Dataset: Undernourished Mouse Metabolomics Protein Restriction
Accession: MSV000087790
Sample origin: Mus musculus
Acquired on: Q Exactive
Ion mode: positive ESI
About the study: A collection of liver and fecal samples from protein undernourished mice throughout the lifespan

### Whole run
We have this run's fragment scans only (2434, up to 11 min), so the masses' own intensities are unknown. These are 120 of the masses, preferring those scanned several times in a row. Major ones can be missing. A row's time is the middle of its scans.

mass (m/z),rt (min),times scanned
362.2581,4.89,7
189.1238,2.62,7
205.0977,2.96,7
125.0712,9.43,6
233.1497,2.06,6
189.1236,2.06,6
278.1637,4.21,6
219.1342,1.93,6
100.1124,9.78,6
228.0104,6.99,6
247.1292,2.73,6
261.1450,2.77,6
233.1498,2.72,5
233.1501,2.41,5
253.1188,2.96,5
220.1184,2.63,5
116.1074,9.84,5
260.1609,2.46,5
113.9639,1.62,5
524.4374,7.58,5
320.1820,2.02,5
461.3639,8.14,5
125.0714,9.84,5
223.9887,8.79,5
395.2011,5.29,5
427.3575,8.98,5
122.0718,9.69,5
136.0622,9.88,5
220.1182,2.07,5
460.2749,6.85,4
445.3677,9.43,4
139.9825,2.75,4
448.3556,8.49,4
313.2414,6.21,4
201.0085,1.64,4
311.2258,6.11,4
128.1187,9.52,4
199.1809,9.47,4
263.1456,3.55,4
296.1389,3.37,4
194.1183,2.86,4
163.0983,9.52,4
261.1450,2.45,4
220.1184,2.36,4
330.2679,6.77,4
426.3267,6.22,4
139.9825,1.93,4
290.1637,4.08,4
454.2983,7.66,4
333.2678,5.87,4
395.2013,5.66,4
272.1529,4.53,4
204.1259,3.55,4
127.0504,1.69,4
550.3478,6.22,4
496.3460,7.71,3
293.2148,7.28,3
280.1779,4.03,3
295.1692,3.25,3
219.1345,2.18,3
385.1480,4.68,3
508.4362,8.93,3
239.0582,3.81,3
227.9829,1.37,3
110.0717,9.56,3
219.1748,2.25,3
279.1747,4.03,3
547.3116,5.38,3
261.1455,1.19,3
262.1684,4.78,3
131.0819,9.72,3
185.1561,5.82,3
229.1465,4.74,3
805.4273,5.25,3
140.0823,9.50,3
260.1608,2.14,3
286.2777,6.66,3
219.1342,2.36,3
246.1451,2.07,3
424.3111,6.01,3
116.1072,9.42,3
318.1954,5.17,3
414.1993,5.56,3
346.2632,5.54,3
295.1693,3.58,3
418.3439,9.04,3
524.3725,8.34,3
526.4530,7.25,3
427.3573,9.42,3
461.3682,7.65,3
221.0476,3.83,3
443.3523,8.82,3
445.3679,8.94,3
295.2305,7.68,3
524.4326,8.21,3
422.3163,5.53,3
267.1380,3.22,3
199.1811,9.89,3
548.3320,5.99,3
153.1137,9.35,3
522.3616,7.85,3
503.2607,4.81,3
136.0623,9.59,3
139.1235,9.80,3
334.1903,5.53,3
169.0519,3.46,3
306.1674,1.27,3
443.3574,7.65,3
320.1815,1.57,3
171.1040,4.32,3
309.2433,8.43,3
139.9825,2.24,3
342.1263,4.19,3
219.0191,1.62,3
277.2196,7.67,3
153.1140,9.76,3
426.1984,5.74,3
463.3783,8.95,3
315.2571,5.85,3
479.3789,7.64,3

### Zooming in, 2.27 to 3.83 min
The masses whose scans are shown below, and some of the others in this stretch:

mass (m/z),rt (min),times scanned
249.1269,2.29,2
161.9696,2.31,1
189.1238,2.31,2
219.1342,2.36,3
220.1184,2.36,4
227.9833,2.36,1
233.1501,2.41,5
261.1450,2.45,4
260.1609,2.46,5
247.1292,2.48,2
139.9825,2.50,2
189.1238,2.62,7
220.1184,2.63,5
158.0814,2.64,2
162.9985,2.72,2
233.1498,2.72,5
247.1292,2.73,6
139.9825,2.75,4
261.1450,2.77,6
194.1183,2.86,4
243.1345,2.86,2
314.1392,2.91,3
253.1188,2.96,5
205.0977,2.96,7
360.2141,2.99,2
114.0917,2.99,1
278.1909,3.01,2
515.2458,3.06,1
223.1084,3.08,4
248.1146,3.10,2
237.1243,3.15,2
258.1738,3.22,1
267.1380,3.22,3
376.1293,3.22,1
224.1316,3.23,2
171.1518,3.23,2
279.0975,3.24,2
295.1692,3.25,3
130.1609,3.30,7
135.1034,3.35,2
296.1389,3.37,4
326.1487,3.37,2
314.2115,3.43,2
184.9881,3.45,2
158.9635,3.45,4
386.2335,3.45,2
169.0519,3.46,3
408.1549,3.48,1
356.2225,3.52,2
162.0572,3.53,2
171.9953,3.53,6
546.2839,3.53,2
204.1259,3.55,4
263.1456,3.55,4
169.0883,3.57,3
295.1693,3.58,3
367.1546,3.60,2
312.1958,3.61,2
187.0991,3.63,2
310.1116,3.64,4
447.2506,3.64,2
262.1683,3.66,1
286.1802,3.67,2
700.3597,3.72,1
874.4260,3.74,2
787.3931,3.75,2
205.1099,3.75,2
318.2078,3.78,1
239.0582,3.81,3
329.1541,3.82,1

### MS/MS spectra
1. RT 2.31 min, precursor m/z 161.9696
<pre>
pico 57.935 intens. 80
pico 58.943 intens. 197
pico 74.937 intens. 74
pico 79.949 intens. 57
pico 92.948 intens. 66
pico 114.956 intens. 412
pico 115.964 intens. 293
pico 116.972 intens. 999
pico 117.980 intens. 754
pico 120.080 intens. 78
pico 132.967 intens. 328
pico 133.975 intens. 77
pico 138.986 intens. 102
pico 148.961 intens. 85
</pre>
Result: Likely inorganic or metal-containing ion. Estimated probability 0.80.

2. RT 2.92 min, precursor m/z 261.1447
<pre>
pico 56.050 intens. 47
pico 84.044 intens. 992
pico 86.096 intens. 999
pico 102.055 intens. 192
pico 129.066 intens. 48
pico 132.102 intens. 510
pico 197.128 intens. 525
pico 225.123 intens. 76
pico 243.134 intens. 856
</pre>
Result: Likely formula C11H20N2O5 ([M+H]+, ion C11H21N2O5+). Estimated probability 0.98. Likely class: Carboxylic acids and derivatives.
Annotated peaks:
56.050 = C3H6N+
84.044 = C4H6NO+
86.096 = C5H12N+
102.055 = C4H8NO2+
129.066 = C5H9N2O2+
132.102 = C6H14NO2+
197.128 = C10H17N2O2+
225.123 = C11H17N2O3+
243.134 = C11H19N2O4+
Possible structures for C11H20N2O5 [M+H]+ (probability):
glutamylisoleucine, CCC(C)C(NC(=O)C(N)CCC(=O)O)C(=O)O 43%
Glu-Leu, CC(C)CC(NC(=O)C(N)CCC(=O)O)C(=O)O 3%
gamma-Glu-Ile, CCC(C)C(NC(=O)CCC(N)C(=O)O)C(=O)O 3%
not listed 51%

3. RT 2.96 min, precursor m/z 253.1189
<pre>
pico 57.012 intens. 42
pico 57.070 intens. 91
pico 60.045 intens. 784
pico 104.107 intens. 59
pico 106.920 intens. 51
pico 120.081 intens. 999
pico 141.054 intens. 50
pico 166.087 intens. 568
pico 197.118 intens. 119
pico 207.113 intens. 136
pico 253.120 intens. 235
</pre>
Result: Ser-phe, NC(CO)C(=O)NC(Cc1ccccc1)C(=O)O or a close isomer (C12H16N2O4, [M+H]+). Estimated probability 0.91. Likely class: Carboxylic acids and derivatives.
Annotated peaks:
57.070 = C4H9+
60.045 = C2H6NO+
120.081 = C8H10N+
141.054 = C7H9O3+
166.087 = C9H12NO2+
197.118 = C11H17O3+
207.113 = C11H15N2O2+
253.120 = C12H17N2O4+ (precursor)

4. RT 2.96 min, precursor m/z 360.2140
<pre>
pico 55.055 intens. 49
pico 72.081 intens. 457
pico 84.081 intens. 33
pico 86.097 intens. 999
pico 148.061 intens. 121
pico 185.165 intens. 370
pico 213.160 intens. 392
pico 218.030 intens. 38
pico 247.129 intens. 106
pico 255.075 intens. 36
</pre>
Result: Likely formula C16H29N3O6 ([M+H]+, ion C16H30N3O6+). Estimated probability 0.98. Likely class: Polypeptides.
Annotated peaks:
55.055 = C4H7+
72.081 = C4H10N+
86.097 = C5H12N+
148.061 = C5H10NO4+
185.165 = C10H21N2O+
213.160 = C11H21N2O2+
247.129 = C10H19N2O5+
Possible structures for C16H29N3O6 [M+H]+ (probability):
Ile-Val-Glu, CCC(C)C(N)C(=O)NC(C(=O)NC(CCC(=O)O)C(=O)O)C(C)C 48%
Leu-Val-Glu, CC(C)CC(N)C(=O)NC(C(=O)NC(CCC(=O)O)C(=O)O)C(C)C 6%
Val-Ile-Glu, CCC(C)C(NC(=O)C(N)C(C)C)C(=O)NC(CCC(=O)O)C(=O)O 4%
not listed 42%

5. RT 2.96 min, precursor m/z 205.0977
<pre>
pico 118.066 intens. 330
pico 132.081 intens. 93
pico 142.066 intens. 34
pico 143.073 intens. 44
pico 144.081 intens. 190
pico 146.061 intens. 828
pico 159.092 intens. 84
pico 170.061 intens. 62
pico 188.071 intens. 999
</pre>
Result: Neutral formula C11H12N2O2 ([M+H]+); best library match Tryptophan, SMILES C(c1c[nH]c2ccccc12)C(N)C(=O)O. (Organoheterocyclic compounds > Indoles and derivatives).
Annotated peaks:
118.066 = C8H8N+ (piece *c1c[nH]c2ccccc12)
132.081 = C9H10N+ (piece *Cc1c[nH]c2ccccc12)
142.066 = C10H8N+
144.081 = C10H10N+
146.061 = C9H8NO+
159.092 = C10H11N2+ tryptophan immonium
170.061 = C11H8NO+
188.071 = C11H10NO2+

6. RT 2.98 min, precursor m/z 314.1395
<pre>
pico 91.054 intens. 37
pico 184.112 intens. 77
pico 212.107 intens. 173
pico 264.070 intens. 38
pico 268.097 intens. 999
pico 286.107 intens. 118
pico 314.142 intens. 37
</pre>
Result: Coumarin 314, CCOC(=O)c1cc2cc3c4c(c2oc1=O)CCCN4CCC3 or a close isomer (C18H19NO4, [M+H]+). Estimated probability 0.96. Likely class: Coumarins and derivatives.
Annotated peaks:
184.112 = C13H14N+
212.107 = C14H14NO+
268.097 = C16H14NO3+
286.107 = C16H16NO4+
314.142 = C18H20NO4+ (precursor)
Possible structures for C18H19NO4 [M+H]+ (probability):
Coumarin 314, CCOC(=O)c1cc2cc3c4c(c2oc1=O)CCCN4CCC3 45%
not listed 55%

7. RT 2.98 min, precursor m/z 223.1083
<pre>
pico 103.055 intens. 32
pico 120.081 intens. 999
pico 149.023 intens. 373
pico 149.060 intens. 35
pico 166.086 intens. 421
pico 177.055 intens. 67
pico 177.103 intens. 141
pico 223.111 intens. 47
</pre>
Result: Glycyl-phenylalanine, NCC(=O)NC(Cc1ccccc1)C(=O)O or a close isomer (C11H14N2O3, [M+H]+). Estimated probability 0.91. Likely class: Carboxylic acids and derivatives.
Annotated peaks:
120.081 = C8H10N+
149.023 = C8H5O3+
166.086 = C9H12NO2+
177.055 = C10H9O3+
177.103 = C10H13N2O+

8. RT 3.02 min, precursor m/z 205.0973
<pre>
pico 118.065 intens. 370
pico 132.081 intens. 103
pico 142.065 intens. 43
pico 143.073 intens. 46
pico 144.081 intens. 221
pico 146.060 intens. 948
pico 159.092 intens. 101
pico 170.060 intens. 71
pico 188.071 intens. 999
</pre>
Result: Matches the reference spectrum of Tryptophan. Formula C11H12N2O2, ion [M+H]+, structure NC(Cc1c[nH]c2ccccc12)C(=O)O. Class: Organoheterocyclic compounds > Indoles and derivatives.
Annotated peaks:
118.065 = C8H8N+ (piece *c1c[nH]c2ccccc12)
132.081 = C9H10N+ (piece *Cc1c[nH]c2ccccc12)
142.065 = C10H8N+
144.081 = C10H10N+
146.060 = C9H8NO+
159.092 = C10H11N2+ tryptophan immonium
170.060 = C11H8NO+
188.071 = C11H10NO2+

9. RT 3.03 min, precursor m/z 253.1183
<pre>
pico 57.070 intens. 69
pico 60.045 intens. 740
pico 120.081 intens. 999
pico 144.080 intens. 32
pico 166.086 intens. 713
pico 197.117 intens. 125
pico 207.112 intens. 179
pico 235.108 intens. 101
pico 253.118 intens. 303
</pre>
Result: Tentative: Ser-phe (C12H16N2O4, [M+H]+), NC(CO)C(=O)NC(Cc1ccccc1)C(=O)O, or a close isomer. Belongs to Organic acids and derivatives > Carboxylic acids and derivatives.
Annotated peaks:
57.070 = C4H9+
60.045 = C2H6NO+
120.081 = C8H10N+
144.080 = C10H10N+
166.086 = C9H12NO2+
207.112 = C11H15N2O2+
235.108 = C12H15N2O3+
253.118 = C12H17N2O4+ (precursor)

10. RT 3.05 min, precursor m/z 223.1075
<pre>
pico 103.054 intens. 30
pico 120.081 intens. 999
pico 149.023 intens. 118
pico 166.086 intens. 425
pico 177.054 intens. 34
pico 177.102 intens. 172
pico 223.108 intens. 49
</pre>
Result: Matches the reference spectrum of Glycyl-L-phenylalanine. Formula C11H14N2O3, ion [M+H]+, structure NCC(=O)NC(Cc1ccccc1)C(=O)O. (Organic acids and derivatives > Carboxylic acids and derivatives).
Annotated peaks:
103.054 = C8H7+
120.081 = C8H10N+ phenylalanine immonium
166.086 = C9H12NO2+ (piece *NC(Cc1ccccc1)C(=O)O)
177.102 = C10H13N2O+
223.108 = C11H15N2O3+ (precursor)

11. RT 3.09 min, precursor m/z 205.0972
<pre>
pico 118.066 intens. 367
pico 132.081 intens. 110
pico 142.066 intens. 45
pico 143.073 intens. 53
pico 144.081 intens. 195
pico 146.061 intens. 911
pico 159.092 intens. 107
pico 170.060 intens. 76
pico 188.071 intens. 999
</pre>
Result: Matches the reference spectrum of Tryptophan. Formula C11H12N2O2, ion [M+H]+, structure O=C(O)C(N)Cc1c[nH]c2ccccc12. Belongs to Organoheterocyclic compounds > Indoles and derivatives.
Annotated peaks:
118.066 = C8H8N+ (piece *c1c[nH]c2ccccc12)
132.081 = C9H10N+ (piece *Cc1c[nH]c2ccccc12)
142.066 = C10H8N+
144.081 = C10H10N+
146.061 = C9H8NO+
159.092 = C10H11N2+ tryptophan immonium
170.060 = C11H8NO+
188.071 = C11H10NO2+

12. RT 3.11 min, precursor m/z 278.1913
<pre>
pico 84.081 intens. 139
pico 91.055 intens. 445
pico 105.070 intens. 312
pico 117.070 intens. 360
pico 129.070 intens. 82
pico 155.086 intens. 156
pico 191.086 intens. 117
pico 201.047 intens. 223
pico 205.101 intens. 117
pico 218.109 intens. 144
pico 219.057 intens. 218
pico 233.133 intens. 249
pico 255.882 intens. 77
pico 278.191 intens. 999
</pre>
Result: Ion formula C20H24N+; adduct and structure open. Estimated probability 1.00. Likely class: Dibenzocycloheptenes.
Annotated peaks:
84.081 = C5H10N+
91.055 = C7H7+
105.070 = C8H9+
117.070 = C9H9+
129.070 = C10H9+
155.086 = C12H11+
191.086 = C15H11+
205.101 = C16H13+
218.109 = C17H14+•
233.133 = C18H17+
278.191 = C20H24N+ (precursor)

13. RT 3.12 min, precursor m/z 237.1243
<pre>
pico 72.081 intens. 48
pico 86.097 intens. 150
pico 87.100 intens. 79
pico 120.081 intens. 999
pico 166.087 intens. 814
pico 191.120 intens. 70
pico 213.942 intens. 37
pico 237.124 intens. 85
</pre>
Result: Likely formula C12H16N2O3 ([M+H]+, ion C12H17N2O3+). Estimated probability 0.99. Likely class: Carboxylic acids and derivatives.
Annotated peaks:
72.081 = C4H10N+
86.097 = C5H12N+
120.081 = C8H10N+
166.087 = C9H12NO2+
191.120 = C11H15N2O+
237.124 = C12H17N2O3+ (precursor)
Possible structures for C12H16N2O3 [M+H]+ (probability):
Ala-phe, CC(N)C(=O)NC(Cc1ccccc1)C(=O)O 30%
not listed 70%

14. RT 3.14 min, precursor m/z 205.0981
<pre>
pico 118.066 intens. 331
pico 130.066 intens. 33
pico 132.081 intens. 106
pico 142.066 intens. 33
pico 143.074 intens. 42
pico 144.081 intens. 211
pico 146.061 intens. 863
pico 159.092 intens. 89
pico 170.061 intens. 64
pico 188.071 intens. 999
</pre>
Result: Tryptophan, C11H12N2O2, [M+H]+, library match (level 2). SMILES NC(Cc1c[nH]c2ccccc12)C(=O)O. Class: Organoheterocyclic compounds > Indoles and derivatives.
Annotated peaks:
118.066 = C8H8N+ (piece *c1c[nH]c2ccccc12)
130.066 = C9H8N+ indolylmethyl (quinolinium)
132.081 = C9H10N+ (piece *Cc1c[nH]c2ccccc12)
142.066 = C10H8N+
144.081 = C10H10N+
146.061 = C9H8NO+
159.092 = C10H11N2+ tryptophan immonium
170.061 = C11H8NO+
188.071 = C11H10NO2+

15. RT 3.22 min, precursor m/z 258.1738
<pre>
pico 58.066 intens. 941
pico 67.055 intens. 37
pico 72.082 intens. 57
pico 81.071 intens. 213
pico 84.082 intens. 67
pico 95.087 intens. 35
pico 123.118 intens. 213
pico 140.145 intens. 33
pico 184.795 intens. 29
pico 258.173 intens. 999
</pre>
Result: Small ions: 84.082 C5H10N+, 81.071 C6H9+, 72.082 C4H10N+, 58.066 C3H8N+.

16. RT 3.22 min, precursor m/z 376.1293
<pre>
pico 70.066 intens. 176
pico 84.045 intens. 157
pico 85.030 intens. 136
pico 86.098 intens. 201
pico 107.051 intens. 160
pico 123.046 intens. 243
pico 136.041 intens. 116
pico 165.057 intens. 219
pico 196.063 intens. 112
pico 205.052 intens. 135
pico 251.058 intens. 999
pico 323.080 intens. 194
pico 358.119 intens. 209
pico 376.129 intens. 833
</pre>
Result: Losses from the precursor: H2O to 358.119. Small ions: 86.098 C5H12N+, 85.030 C4H5O2+, 84.045 C4H6NO+, 70.066 C4H8N+. Often a marker: 86.098 (leucine or isoleucine immonium), 84.045 (glutamate or glutamine fragment), 70.066 (proline immonium); isomers are possible.

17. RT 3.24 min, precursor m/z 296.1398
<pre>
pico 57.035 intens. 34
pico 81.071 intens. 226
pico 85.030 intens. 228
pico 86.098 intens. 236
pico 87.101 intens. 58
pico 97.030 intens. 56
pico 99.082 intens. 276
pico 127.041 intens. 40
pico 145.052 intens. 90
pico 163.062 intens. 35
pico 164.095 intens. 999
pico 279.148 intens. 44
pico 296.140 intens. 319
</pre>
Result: Formula only (level 4): C17H17N3O2, [M+H]+.
Annotated peaks:
81.071 = C6H9+
85.030 = C4H5O2+
86.098 = C5H12N+
97.030 = C5H5O2+
99.082 = C6H11O+
164.095 = C9H12N2O+•
296.140 = C17H18N3O2+ (precursor)

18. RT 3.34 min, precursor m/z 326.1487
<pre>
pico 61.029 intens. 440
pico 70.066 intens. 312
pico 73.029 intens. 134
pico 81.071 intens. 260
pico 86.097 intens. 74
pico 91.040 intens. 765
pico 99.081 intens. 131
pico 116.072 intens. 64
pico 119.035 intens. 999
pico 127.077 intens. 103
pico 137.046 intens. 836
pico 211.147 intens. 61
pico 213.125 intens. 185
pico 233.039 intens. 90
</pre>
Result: Small ions: 116.072 C5H10NO2+, 99.081 C6H11O+, 91.040 C3H7O3+, 86.097 C5H12N+, 81.071 C6H9+, 73.029 C3H5O2+, 70.066 C4H8N+, 61.029 C2H5O2+. Often a marker: 70.066 (proline immonium); isomers are possible.

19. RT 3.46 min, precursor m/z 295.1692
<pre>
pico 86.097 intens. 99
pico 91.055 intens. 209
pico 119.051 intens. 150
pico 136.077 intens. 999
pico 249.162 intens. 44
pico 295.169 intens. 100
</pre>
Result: Candidate ion formulas, none certain: C15H24ClN4+ 0.48. Small ions: 91.055 C7H7+, 86.097 C5H12N+. Often a marker: 91.055 (benzyl or tropylium); isomers are possible.

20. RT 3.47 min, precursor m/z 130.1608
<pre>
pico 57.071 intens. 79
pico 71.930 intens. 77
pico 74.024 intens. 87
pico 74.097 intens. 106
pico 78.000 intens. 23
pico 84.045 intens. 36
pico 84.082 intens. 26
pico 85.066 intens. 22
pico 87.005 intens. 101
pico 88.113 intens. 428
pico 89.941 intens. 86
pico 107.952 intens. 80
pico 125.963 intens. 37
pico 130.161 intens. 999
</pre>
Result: Losses from the precursor: C3H6 to 88.113, C4H8 to 74.097. Small ions: 88.113 C5H14N+, 74.097 C4H12N+, 57.071 C4H9+.

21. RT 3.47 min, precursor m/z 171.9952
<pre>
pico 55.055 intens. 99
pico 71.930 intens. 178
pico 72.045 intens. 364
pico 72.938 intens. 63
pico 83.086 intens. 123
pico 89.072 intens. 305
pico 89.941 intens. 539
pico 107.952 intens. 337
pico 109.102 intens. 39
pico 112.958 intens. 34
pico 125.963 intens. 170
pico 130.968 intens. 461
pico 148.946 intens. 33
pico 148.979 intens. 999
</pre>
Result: Likely inorganic or metal-containing ion. Estimated probability 0.80.

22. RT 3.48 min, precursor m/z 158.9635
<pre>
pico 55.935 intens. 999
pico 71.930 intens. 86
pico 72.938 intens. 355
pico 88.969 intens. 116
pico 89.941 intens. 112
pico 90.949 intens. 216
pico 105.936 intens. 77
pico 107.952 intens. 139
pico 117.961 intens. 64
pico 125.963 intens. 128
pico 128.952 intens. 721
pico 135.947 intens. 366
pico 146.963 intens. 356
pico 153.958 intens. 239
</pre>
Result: Likely salt cluster ion. Estimated probability 0.80.

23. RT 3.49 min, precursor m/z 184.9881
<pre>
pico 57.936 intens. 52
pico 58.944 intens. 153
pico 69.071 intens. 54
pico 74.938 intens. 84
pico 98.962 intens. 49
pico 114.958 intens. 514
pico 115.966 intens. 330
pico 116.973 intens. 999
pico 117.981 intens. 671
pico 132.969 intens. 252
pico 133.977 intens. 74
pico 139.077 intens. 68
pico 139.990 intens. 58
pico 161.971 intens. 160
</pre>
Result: Likely inorganic or metal-containing ion. Estimated probability 0.80.

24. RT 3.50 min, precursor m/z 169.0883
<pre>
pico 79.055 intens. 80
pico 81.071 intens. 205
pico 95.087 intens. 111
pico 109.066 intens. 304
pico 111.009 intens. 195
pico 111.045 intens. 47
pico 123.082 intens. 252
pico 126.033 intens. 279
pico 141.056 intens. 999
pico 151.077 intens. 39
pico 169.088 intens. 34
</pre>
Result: Losses from the precursor: C2H4 to 141.056, CH2O2 to 123.082, C2H4O2 to 109.066, C2H2O3 to 95.087. Small ions: 111.009 C5H3O3+, 109.066 C7H9O+, 95.087 C7H11+, 81.071 C6H9+, 79.055 C6H7+.

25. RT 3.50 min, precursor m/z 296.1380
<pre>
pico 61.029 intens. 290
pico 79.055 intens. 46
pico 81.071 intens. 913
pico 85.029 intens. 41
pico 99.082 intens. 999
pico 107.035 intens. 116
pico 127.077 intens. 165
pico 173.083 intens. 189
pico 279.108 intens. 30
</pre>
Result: Candidate ion formulas, none certain: C17H18N3O2+ 0.55. If right, neutral C17H17N3O2, [M+H]+. Assuming C17H18N3O2+: assigned ions: 99.082 C6H11O+, 85.029 C4H5O2+, 81.071 C6H9+, 79.055 C6H7+, 61.029 C2H5O2+.

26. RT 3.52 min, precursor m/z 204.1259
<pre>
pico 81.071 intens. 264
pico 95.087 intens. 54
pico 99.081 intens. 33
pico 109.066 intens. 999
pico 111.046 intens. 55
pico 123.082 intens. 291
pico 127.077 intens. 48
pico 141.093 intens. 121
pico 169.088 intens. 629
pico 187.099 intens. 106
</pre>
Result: Losses from the precursor: NH3 to 187.099, H2O + NH3 to 169.088. Small ions: 95.087 C7H11+, 81.071 C6H9+.

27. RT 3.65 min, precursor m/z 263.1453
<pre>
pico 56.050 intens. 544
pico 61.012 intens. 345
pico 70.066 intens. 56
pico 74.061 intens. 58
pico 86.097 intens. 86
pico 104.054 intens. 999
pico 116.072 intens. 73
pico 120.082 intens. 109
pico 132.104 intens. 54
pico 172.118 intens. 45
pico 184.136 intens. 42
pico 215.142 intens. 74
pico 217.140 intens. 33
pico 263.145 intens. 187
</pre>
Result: Likely formula C11H22N2O3S ([M+H]+, ion C11H23N2O3S+). Estimated probability 0.99. Likely class: Carboxylic acids and derivatives.
Annotated peaks:
56.050 = C3H6N+
61.012 = C2H5S+
70.066 = C4H8N+
74.061 = C3H8NO+
86.097 = C5H12N+
104.054 = C4H10NS+
116.072 = C5H10NO2+
120.082 = C8H10N+
263.145 = C11H23N2O3S+ (precursor)

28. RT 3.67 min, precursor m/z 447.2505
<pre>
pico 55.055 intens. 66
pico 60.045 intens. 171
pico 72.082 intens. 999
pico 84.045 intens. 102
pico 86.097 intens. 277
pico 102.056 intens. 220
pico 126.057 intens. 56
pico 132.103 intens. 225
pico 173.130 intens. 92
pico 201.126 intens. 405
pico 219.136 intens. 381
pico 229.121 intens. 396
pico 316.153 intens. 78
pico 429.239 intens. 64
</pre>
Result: Likely formula C19H34N4O8 ([M+H]+, ion C19H35N4O8+). Estimated probability 1.00.
Annotated peaks:
55.055 = C4H7+
60.045 = C2H6NO+
72.082 = C4H10N+
84.045 = C4H6NO+
86.097 = C5H12N+
102.056 = C4H8NO2+
132.103 = C6H14NO2+
201.126 = C12H15N3+•
219.136 = C12H17N3O+•
229.121 = C13H15N3O+•
Possible structures for C19H34N4O8 [M+H]+ (probability):
CC(C)CC(NC(=O)C(CO)NC(=O)C(CCC(=O)O)NC(=O)C(N)C(C)C)C(=O)O (in silico) 19%
not listed 81%

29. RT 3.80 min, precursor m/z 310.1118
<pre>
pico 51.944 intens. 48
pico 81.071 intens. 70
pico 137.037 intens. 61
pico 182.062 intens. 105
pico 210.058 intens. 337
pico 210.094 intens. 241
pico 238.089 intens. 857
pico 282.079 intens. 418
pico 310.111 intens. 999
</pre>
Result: Best ion formula, uncertain: C15H20NO4S+. Estimated probability 0.63.
Annotated peaks:
81.071 = C6H9+
210.058 = C10H12NO2S+
210.094 = C11H16NOS+
238.089 = C12H16NO2S+
282.079 = C13H16NO4S+
310.111 = C15H20NO4S+ (precursor)

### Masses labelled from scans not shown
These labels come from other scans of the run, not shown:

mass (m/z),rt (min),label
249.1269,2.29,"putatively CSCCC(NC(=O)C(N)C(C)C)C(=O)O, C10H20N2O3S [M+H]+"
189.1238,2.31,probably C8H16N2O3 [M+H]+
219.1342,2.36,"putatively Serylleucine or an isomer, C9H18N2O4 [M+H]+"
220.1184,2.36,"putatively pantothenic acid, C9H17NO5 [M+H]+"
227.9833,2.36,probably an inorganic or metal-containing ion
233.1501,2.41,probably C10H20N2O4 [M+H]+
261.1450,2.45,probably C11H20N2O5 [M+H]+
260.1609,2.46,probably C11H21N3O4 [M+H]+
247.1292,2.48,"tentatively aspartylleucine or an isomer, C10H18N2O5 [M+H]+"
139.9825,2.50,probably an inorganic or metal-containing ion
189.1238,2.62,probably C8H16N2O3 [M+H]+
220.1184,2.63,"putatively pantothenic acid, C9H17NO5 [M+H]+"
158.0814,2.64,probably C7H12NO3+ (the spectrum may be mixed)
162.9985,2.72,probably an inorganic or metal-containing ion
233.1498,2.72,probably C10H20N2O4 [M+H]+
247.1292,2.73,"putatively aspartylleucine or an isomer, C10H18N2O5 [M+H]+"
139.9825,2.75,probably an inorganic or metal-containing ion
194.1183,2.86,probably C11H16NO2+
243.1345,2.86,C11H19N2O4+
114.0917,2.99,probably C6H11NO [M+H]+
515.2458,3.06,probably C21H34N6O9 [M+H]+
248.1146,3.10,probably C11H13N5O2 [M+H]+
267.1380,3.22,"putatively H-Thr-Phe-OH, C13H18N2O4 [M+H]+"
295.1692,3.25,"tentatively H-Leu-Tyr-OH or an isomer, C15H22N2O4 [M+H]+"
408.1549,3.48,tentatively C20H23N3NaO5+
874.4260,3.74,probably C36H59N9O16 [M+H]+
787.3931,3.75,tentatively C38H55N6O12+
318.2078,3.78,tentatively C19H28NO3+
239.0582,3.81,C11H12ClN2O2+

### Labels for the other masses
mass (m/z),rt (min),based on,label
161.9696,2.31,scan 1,probably an inorganic or metal-containing ion
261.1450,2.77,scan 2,probably C11H20N2O5 [M+H]+
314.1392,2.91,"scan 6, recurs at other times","Coumarin 314 or an isomer, C18H19NO4 [M+H]+, usually a lab contaminant (perhaps background, or a peak's tail)"
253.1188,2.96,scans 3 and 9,"Ser-phe or an isomer, C12H16N2O4 [M+H]+"
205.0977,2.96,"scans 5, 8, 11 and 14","putatively Tryptophan, C11H12N2O2 [M+H]+"
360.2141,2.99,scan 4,probably C16H29N3O6 [M+H]+
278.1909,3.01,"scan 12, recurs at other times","C20H24N+ (perhaps background, or a peak's tail)"
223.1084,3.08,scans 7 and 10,"Glycyl-phenylalanine or an isomer, C11H14N2O3 [M+H]+"
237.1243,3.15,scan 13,probably C12H16N2O3 [M+H]+
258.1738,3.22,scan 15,unknown
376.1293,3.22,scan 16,unknown
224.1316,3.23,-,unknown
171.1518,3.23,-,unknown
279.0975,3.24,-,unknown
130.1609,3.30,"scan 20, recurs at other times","unknown (perhaps background, or a peak's tail)"
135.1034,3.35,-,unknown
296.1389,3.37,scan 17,probably C17H17N3O2 [M+H]+
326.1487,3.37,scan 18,unknown
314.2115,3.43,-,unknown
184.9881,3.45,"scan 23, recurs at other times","probably an inorganic or metal-containing ion (perhaps background, or a peak's tail)"
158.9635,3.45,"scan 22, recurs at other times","probably a salt cluster ion (perhaps background, or a peak's tail)"
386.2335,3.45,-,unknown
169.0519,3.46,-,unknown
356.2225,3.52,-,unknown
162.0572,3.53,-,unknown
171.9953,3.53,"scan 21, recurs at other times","probably an inorganic or metal-containing ion (perhaps background, or a peak's tail)"
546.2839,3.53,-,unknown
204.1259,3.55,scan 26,unknown
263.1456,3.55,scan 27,probably C11H22N2O3S [M+H]+
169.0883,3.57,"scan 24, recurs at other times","unknown (perhaps background, or a peak's tail)"
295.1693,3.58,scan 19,unknown
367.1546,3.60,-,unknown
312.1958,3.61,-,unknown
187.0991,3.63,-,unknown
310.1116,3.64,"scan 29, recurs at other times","tentatively C15H20NO4S+ (perhaps background, or a peak's tail)"
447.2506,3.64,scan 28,probably C19H34N4O8 [M+H]+
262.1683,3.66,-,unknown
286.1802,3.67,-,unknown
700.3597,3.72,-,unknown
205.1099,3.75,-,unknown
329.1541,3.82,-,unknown